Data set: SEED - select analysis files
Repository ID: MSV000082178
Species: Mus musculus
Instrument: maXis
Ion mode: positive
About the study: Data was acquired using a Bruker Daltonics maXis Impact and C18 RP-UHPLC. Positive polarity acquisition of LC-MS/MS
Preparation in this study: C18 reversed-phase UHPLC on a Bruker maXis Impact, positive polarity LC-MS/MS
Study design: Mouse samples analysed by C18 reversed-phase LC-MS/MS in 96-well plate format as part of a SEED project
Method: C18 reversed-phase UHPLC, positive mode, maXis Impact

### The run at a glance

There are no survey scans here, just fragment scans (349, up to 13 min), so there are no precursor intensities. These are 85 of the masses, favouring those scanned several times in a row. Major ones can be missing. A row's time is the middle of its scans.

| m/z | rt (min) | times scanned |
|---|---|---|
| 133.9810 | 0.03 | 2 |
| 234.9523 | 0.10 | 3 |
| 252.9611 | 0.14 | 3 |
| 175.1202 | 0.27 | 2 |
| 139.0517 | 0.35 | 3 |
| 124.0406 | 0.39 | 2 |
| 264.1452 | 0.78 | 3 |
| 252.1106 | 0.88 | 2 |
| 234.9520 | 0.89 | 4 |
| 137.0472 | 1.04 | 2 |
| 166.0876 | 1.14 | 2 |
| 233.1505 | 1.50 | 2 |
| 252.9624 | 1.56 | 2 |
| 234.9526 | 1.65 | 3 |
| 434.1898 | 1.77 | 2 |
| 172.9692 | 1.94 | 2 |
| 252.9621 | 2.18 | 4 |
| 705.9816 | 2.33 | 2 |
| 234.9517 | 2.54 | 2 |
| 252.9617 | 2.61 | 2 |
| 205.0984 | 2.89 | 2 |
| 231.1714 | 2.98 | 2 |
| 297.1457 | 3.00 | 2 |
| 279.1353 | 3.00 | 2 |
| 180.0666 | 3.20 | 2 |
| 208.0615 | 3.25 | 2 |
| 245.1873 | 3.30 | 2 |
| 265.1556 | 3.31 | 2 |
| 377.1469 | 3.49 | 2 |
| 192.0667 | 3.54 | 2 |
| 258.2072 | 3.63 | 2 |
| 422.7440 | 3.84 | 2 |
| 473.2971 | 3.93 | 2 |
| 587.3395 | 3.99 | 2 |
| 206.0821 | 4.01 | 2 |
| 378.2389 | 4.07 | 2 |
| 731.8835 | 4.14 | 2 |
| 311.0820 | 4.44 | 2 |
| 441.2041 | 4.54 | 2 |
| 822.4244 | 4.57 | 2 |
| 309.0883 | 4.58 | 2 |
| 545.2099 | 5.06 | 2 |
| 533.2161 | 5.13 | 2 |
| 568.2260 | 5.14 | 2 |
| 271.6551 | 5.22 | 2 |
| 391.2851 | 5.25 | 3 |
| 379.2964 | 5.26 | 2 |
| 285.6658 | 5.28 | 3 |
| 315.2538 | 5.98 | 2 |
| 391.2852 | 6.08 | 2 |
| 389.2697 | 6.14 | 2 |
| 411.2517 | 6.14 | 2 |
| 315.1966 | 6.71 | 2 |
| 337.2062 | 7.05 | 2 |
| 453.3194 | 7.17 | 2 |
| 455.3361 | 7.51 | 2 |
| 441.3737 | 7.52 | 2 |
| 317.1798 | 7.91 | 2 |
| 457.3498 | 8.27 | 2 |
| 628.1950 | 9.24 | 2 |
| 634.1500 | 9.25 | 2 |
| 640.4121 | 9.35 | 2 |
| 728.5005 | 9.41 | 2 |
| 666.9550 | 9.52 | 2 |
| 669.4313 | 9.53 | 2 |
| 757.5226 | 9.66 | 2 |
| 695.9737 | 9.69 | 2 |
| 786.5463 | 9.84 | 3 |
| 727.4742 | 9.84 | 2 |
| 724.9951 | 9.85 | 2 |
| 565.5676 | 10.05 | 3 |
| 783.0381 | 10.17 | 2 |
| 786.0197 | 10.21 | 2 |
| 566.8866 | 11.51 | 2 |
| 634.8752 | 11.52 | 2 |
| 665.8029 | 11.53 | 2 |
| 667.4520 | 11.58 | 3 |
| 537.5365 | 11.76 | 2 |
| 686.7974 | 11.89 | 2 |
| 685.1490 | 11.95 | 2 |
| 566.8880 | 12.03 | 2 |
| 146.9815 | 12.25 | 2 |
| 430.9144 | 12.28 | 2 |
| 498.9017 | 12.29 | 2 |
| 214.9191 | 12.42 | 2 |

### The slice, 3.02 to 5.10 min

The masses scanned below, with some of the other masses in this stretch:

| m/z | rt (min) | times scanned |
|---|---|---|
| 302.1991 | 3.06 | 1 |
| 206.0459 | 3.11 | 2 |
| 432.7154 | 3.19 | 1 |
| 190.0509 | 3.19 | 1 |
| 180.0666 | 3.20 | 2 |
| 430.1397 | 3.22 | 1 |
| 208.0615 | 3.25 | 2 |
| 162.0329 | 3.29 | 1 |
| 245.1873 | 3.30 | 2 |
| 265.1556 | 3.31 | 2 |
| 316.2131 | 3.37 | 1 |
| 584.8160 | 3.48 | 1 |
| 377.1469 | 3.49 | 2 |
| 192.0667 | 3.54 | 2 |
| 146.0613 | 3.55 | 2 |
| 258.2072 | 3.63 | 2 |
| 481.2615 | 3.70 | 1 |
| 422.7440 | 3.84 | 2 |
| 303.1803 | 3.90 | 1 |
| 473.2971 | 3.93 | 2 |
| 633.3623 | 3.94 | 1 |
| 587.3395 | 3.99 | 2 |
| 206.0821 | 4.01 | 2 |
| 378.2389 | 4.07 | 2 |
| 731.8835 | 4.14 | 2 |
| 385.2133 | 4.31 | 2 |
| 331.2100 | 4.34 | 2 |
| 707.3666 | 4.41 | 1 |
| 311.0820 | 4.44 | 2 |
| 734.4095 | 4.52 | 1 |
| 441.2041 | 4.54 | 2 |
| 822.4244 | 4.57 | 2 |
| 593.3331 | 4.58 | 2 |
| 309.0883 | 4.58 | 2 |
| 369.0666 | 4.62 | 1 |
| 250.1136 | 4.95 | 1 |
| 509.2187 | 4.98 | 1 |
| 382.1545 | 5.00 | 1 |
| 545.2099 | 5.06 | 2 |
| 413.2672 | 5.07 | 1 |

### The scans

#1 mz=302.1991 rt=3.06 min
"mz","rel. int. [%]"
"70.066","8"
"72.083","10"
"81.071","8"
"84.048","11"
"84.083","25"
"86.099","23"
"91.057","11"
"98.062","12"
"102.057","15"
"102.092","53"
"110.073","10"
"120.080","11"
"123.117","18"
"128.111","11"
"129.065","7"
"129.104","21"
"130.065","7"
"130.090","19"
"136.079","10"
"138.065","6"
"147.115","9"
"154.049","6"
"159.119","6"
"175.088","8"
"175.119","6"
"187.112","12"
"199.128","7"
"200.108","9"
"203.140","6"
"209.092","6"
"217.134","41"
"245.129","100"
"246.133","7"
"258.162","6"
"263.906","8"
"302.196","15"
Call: Small ions: 129.104 C6H13N2O+, 102.057 C4H8NO2+, 84.083 C5H10N+, 81.071 C6H9+, 70.066 C4H8N+. Ranked ion formulas (unconfirmed): C15H28NO5+, score 0.17.

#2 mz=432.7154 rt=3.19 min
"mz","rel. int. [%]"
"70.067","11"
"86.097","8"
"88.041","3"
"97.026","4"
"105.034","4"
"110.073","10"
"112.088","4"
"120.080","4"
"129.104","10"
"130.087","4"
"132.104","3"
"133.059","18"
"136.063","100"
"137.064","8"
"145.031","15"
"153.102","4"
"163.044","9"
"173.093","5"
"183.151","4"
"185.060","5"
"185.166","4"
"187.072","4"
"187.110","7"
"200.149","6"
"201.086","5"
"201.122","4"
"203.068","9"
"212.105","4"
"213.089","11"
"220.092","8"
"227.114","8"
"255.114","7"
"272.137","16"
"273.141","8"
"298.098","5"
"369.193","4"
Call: Small ions: 129.104 C6H13N2O+, 86.097 C5H12N+, 70.067 C4H8N+.

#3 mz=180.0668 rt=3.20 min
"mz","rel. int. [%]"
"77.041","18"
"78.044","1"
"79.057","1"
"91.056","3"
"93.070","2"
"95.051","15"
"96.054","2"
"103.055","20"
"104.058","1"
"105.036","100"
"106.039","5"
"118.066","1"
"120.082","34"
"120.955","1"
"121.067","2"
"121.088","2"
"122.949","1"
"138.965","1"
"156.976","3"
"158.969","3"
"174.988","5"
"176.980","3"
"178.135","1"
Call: Likely Hippuric acid, O=C(O)CNC(=O)c1ccccc1 (C9H9NO3, [M+H]+). Much of the strong signal is not assigned to this ion.

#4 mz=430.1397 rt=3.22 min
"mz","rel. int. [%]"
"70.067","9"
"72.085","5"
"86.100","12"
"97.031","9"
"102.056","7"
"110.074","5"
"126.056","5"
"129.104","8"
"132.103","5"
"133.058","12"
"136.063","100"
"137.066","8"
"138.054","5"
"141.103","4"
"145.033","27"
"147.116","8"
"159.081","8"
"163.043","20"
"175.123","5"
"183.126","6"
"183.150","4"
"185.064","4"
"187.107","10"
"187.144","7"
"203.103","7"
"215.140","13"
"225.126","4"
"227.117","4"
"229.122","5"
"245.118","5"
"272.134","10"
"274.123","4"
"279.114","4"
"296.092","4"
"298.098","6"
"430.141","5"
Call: Small ions: 102.056 C4H8NO2+, 70.067 C4H8N+.

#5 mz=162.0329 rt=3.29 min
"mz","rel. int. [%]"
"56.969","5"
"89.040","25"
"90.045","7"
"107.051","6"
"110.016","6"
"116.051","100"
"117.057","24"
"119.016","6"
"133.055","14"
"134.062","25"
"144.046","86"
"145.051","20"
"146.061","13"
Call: Small ions: 89.040 C7H5+.

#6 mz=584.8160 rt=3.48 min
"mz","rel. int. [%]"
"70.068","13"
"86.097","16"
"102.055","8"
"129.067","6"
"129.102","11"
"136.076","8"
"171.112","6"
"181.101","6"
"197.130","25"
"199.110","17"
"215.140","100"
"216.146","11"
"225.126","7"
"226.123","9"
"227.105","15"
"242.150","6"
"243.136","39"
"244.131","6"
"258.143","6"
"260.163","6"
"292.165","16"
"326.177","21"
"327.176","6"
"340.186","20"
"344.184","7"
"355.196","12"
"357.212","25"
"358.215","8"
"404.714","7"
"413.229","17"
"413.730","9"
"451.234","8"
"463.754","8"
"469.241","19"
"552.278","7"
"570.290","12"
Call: Small ions: 102.055 C4H8NO2+, 86.097 C5H12N+.

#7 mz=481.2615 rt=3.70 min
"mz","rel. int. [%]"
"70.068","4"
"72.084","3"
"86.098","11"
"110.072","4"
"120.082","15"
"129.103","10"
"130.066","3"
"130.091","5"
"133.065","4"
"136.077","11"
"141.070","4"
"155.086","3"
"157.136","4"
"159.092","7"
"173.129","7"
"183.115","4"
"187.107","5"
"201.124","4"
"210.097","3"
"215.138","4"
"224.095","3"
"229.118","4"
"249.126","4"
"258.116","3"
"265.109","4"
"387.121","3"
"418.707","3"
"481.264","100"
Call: Small ions: 157.136 C8H17N2O+, 120.082 C8H10N+, 86.098 C5H12N+.

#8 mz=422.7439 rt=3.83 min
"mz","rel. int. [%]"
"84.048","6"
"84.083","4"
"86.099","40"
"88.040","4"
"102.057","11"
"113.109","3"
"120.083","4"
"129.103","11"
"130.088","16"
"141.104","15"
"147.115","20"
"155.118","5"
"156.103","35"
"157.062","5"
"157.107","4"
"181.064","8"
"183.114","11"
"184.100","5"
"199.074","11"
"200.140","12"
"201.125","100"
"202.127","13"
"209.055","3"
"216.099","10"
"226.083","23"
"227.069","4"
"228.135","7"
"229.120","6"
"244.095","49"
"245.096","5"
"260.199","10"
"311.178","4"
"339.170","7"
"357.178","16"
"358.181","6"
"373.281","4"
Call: Small ions: 141.104 C7H13N2O+, 102.057 C4H8NO2+, 86.099 C5H12N+.

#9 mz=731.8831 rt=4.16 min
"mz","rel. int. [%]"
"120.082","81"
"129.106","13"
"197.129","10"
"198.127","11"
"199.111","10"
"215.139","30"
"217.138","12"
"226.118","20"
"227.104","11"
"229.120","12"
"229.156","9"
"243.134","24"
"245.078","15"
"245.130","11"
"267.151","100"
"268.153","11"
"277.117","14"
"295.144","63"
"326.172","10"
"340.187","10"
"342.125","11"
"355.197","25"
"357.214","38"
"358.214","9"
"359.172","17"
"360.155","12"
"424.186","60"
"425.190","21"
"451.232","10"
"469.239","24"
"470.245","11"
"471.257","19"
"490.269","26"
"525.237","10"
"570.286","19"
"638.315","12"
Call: Small ions: 120.082 C8H10N+.

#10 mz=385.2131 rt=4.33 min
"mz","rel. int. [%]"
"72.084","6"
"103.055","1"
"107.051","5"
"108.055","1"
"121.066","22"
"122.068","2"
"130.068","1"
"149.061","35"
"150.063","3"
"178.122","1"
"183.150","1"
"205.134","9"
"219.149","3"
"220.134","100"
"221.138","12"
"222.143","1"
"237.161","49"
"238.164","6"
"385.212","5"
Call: Ion formula C22H29N2O4+; adduct and structure open. Estimated probability 0.99.
Peak assignments: m/z 107.051 C7H7O+; m/z 121.066 C8H9O+; m/z 149.061 C9H9O2+; m/z 205.134 C12H17N2O+; m/z 220.134 C13H18NO2+; m/z 237.161 C13H21N2O2+; m/z 385.212 C22H29N2O4+ (precursor)

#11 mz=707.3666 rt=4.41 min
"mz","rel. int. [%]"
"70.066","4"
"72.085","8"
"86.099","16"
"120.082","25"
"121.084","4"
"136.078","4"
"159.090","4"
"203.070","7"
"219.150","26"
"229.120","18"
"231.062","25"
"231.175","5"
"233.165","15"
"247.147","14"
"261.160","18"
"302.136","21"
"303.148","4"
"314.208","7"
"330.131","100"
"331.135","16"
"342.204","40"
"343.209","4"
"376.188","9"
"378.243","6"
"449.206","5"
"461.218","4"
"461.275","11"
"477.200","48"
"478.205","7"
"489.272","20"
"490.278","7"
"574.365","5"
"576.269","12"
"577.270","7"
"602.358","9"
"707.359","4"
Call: C33H51N6O11+; most likely C33H50N6O11 as [M+H]+. No structure assigned. Estimated probability 0.92.
Peak assignments: m/z 70.066 C4H8N+; m/z 120.082 C8H10N+; m/z 136.078 C8H10NO+; m/z 219.150 C13H19N2O+; m/z 247.147 C14H19N2O2+; m/z 302.136 C12H20N3O6+; m/z 574.365 C30H48N5O6+; m/z 576.269 C27H38N5O9+; m/z 602.358 C31H48N5O7+; m/z 707.359 C33H51N6O11+ (precursor)

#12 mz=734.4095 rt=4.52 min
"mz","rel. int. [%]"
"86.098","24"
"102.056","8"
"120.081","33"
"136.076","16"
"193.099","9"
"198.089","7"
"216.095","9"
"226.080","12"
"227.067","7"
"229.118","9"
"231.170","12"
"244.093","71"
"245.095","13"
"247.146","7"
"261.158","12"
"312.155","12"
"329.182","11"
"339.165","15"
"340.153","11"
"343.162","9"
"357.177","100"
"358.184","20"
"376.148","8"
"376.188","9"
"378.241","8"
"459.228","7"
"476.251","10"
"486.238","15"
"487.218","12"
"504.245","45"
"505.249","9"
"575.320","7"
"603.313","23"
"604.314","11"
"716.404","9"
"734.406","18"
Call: C35H56N7O10+; most likely C35H55N7O10 as [M+H]+. No structure assigned. Estimated probability 0.96.
Peak assignments: m/z 86.098 C5H12N+; m/z 102.056 C4H8NO2+; m/z 120.081 C8H10N+; m/z 136.076 C8H10NO+; m/z 193.099 C10H13N2O2+; m/z 198.089 C8H12N3O3+; m/z 247.146 C14H19N2O2+; m/z 261.158 C10H21N4O4+; m/z 487.218 C19H31N6O9+; m/z 504.245 C19H34N7O9+; m/z 603.313 C30H43N4O9+; m/z 716.404 C35H54N7O9+ (loss of H2O); m/z 734.406 C35H56N7O10+ (precursor)

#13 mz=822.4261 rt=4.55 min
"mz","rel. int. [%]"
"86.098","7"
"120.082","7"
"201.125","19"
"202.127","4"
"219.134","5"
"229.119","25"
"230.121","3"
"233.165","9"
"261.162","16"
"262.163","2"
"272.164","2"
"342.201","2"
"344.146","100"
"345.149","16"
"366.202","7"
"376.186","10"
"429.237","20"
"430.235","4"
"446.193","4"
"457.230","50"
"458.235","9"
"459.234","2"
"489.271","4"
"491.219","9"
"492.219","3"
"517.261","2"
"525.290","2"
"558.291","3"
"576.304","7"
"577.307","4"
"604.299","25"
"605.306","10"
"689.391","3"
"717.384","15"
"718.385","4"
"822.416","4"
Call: C38H60N7O13+; most likely C38H59N7O13 as [M+H]+. No structure assigned. Estimated probability 0.78.
Peak assignments: m/z 86.098 C5H12N+; m/z 120.082 C8H10N+; m/z 201.125 C9H17N2O3+; m/z 229.119 C10H17N2O4+; m/z 261.162 C15H21N2O2+; m/z 717.384 C35H53N6O10+

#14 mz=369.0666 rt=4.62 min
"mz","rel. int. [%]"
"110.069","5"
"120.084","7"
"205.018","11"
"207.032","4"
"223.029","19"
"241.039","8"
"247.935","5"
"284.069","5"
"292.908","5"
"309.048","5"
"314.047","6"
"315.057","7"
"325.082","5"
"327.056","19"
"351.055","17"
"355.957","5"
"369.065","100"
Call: Losses from the precursor: C2H2O to 327.056, C2H4O2 to 309.048.

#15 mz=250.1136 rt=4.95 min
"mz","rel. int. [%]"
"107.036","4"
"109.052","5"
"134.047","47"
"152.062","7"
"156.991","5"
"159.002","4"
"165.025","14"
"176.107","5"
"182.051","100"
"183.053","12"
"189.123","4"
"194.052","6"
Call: C11H16N5S+; most likely C11H15N5S as [M+H]+. No structure assigned. Estimated probability 0.97. Likely class: Imidazopyrimidines.
Candidates for C11H15N5S [M+H]+, with the chance of each: N-(3-methylbut-2-enyl)-2-methylsulfanyl-7H-purin-6-amine, CSc1nc(NCC=C(C)C)c2[nH]cnc2n1 (0.34); other (0.66)
Peak assignments: m/z 109.052 C4H5N4+; m/z 134.047 C5H4N5+; m/z 165.025 C6H5N4S+ (loss of C5H11N); m/z 182.051 C6H8N5S+ (loss of C5H8); m/z 194.052 C7H8N5S+ (loss of C4H8)

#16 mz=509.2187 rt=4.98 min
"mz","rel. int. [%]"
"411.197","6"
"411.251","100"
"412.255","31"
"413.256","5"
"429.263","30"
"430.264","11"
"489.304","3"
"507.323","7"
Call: C24H38NaO8S+; most likely C24H38O8S as [M+Na]+. No structure assigned. Estimated probability 0.99. Likely class: Steroids and steroid derivatives.
Candidates for C24H38O8S [M+Na]+, with the chance of each: CC(CCC(=O)O)C1CCC2C3C(O)CC4CC(OS(=O)(=O)O)CCC4(C)C3CC(=O)C12C (in silico) (0.13); CC(CCC(=O)O)C1CCC2C3C(OS(=O)(=O)O)CC4CC(=O)CCC4(C)C3CC(O)C12C (0.13); CC(CCC(=O)O)C1CCC2C3C(=O)CC4CC(O)CCC4(C)C3CC(OS(=O)(=O)O)C12C (in silico) (0.03); other (0.71)
Peak assignments: m/z 411.251 C24H36NaO4+ (loss of H2O4S); m/z 429.263 C24H38NaO5+ (loss of SO3)

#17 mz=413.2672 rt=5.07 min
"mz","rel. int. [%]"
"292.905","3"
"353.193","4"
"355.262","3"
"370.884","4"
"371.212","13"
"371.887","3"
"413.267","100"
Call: Ion formula probably C24H38NaO4+. This scan alone may not settle the call.

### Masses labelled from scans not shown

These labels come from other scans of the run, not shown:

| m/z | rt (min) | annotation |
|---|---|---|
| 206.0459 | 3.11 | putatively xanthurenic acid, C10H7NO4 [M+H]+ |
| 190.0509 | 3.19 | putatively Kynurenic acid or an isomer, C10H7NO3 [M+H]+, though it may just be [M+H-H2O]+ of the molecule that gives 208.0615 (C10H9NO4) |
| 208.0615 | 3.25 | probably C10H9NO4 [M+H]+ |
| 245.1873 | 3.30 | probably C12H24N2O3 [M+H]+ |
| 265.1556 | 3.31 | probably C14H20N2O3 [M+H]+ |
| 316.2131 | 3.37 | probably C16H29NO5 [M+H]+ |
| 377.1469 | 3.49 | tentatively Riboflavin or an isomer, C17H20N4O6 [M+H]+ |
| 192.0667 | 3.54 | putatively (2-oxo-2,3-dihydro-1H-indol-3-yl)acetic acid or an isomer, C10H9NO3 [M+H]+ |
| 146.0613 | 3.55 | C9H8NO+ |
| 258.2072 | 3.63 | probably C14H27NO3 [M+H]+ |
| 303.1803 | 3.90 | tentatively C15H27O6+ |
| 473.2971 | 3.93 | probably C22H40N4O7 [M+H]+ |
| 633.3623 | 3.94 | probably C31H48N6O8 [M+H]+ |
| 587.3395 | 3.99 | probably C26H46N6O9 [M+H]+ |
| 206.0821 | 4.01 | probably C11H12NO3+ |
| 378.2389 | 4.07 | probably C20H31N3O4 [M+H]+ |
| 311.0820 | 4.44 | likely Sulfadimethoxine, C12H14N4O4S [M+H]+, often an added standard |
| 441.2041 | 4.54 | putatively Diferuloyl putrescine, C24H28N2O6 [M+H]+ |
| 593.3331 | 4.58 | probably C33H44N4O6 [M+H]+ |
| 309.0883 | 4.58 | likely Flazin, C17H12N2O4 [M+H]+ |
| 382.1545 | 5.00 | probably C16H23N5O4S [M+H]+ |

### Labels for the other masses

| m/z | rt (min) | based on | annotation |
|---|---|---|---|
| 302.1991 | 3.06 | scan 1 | unknown |
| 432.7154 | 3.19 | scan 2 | unknown |
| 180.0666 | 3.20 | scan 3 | likely Hippuric acid, C9H9NO3 [M+H]+ (the spectrum may be mixed) |
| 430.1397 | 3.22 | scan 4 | unknown |
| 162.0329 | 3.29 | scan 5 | unknown |
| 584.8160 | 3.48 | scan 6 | unknown |
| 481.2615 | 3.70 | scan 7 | unknown |
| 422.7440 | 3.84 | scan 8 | unknown |
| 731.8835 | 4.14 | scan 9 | unknown |
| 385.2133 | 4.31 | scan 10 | C22H29N2O4+ |
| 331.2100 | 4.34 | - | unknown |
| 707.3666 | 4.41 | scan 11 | probably C33H50N6O11 [M+H]+ |
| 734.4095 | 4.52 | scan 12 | probably C35H55N7O10 [M+H]+ |
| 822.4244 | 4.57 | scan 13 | probably C38H59N7O13 [M+H]+ |
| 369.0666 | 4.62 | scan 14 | unknown |
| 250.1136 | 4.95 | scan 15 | probably C11H15N5S [M+H]+ |
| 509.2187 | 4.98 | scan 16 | probably C24H38O8S [M+Na]+ |
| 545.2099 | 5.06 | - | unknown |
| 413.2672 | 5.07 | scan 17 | tentatively C24H38NaO4+ |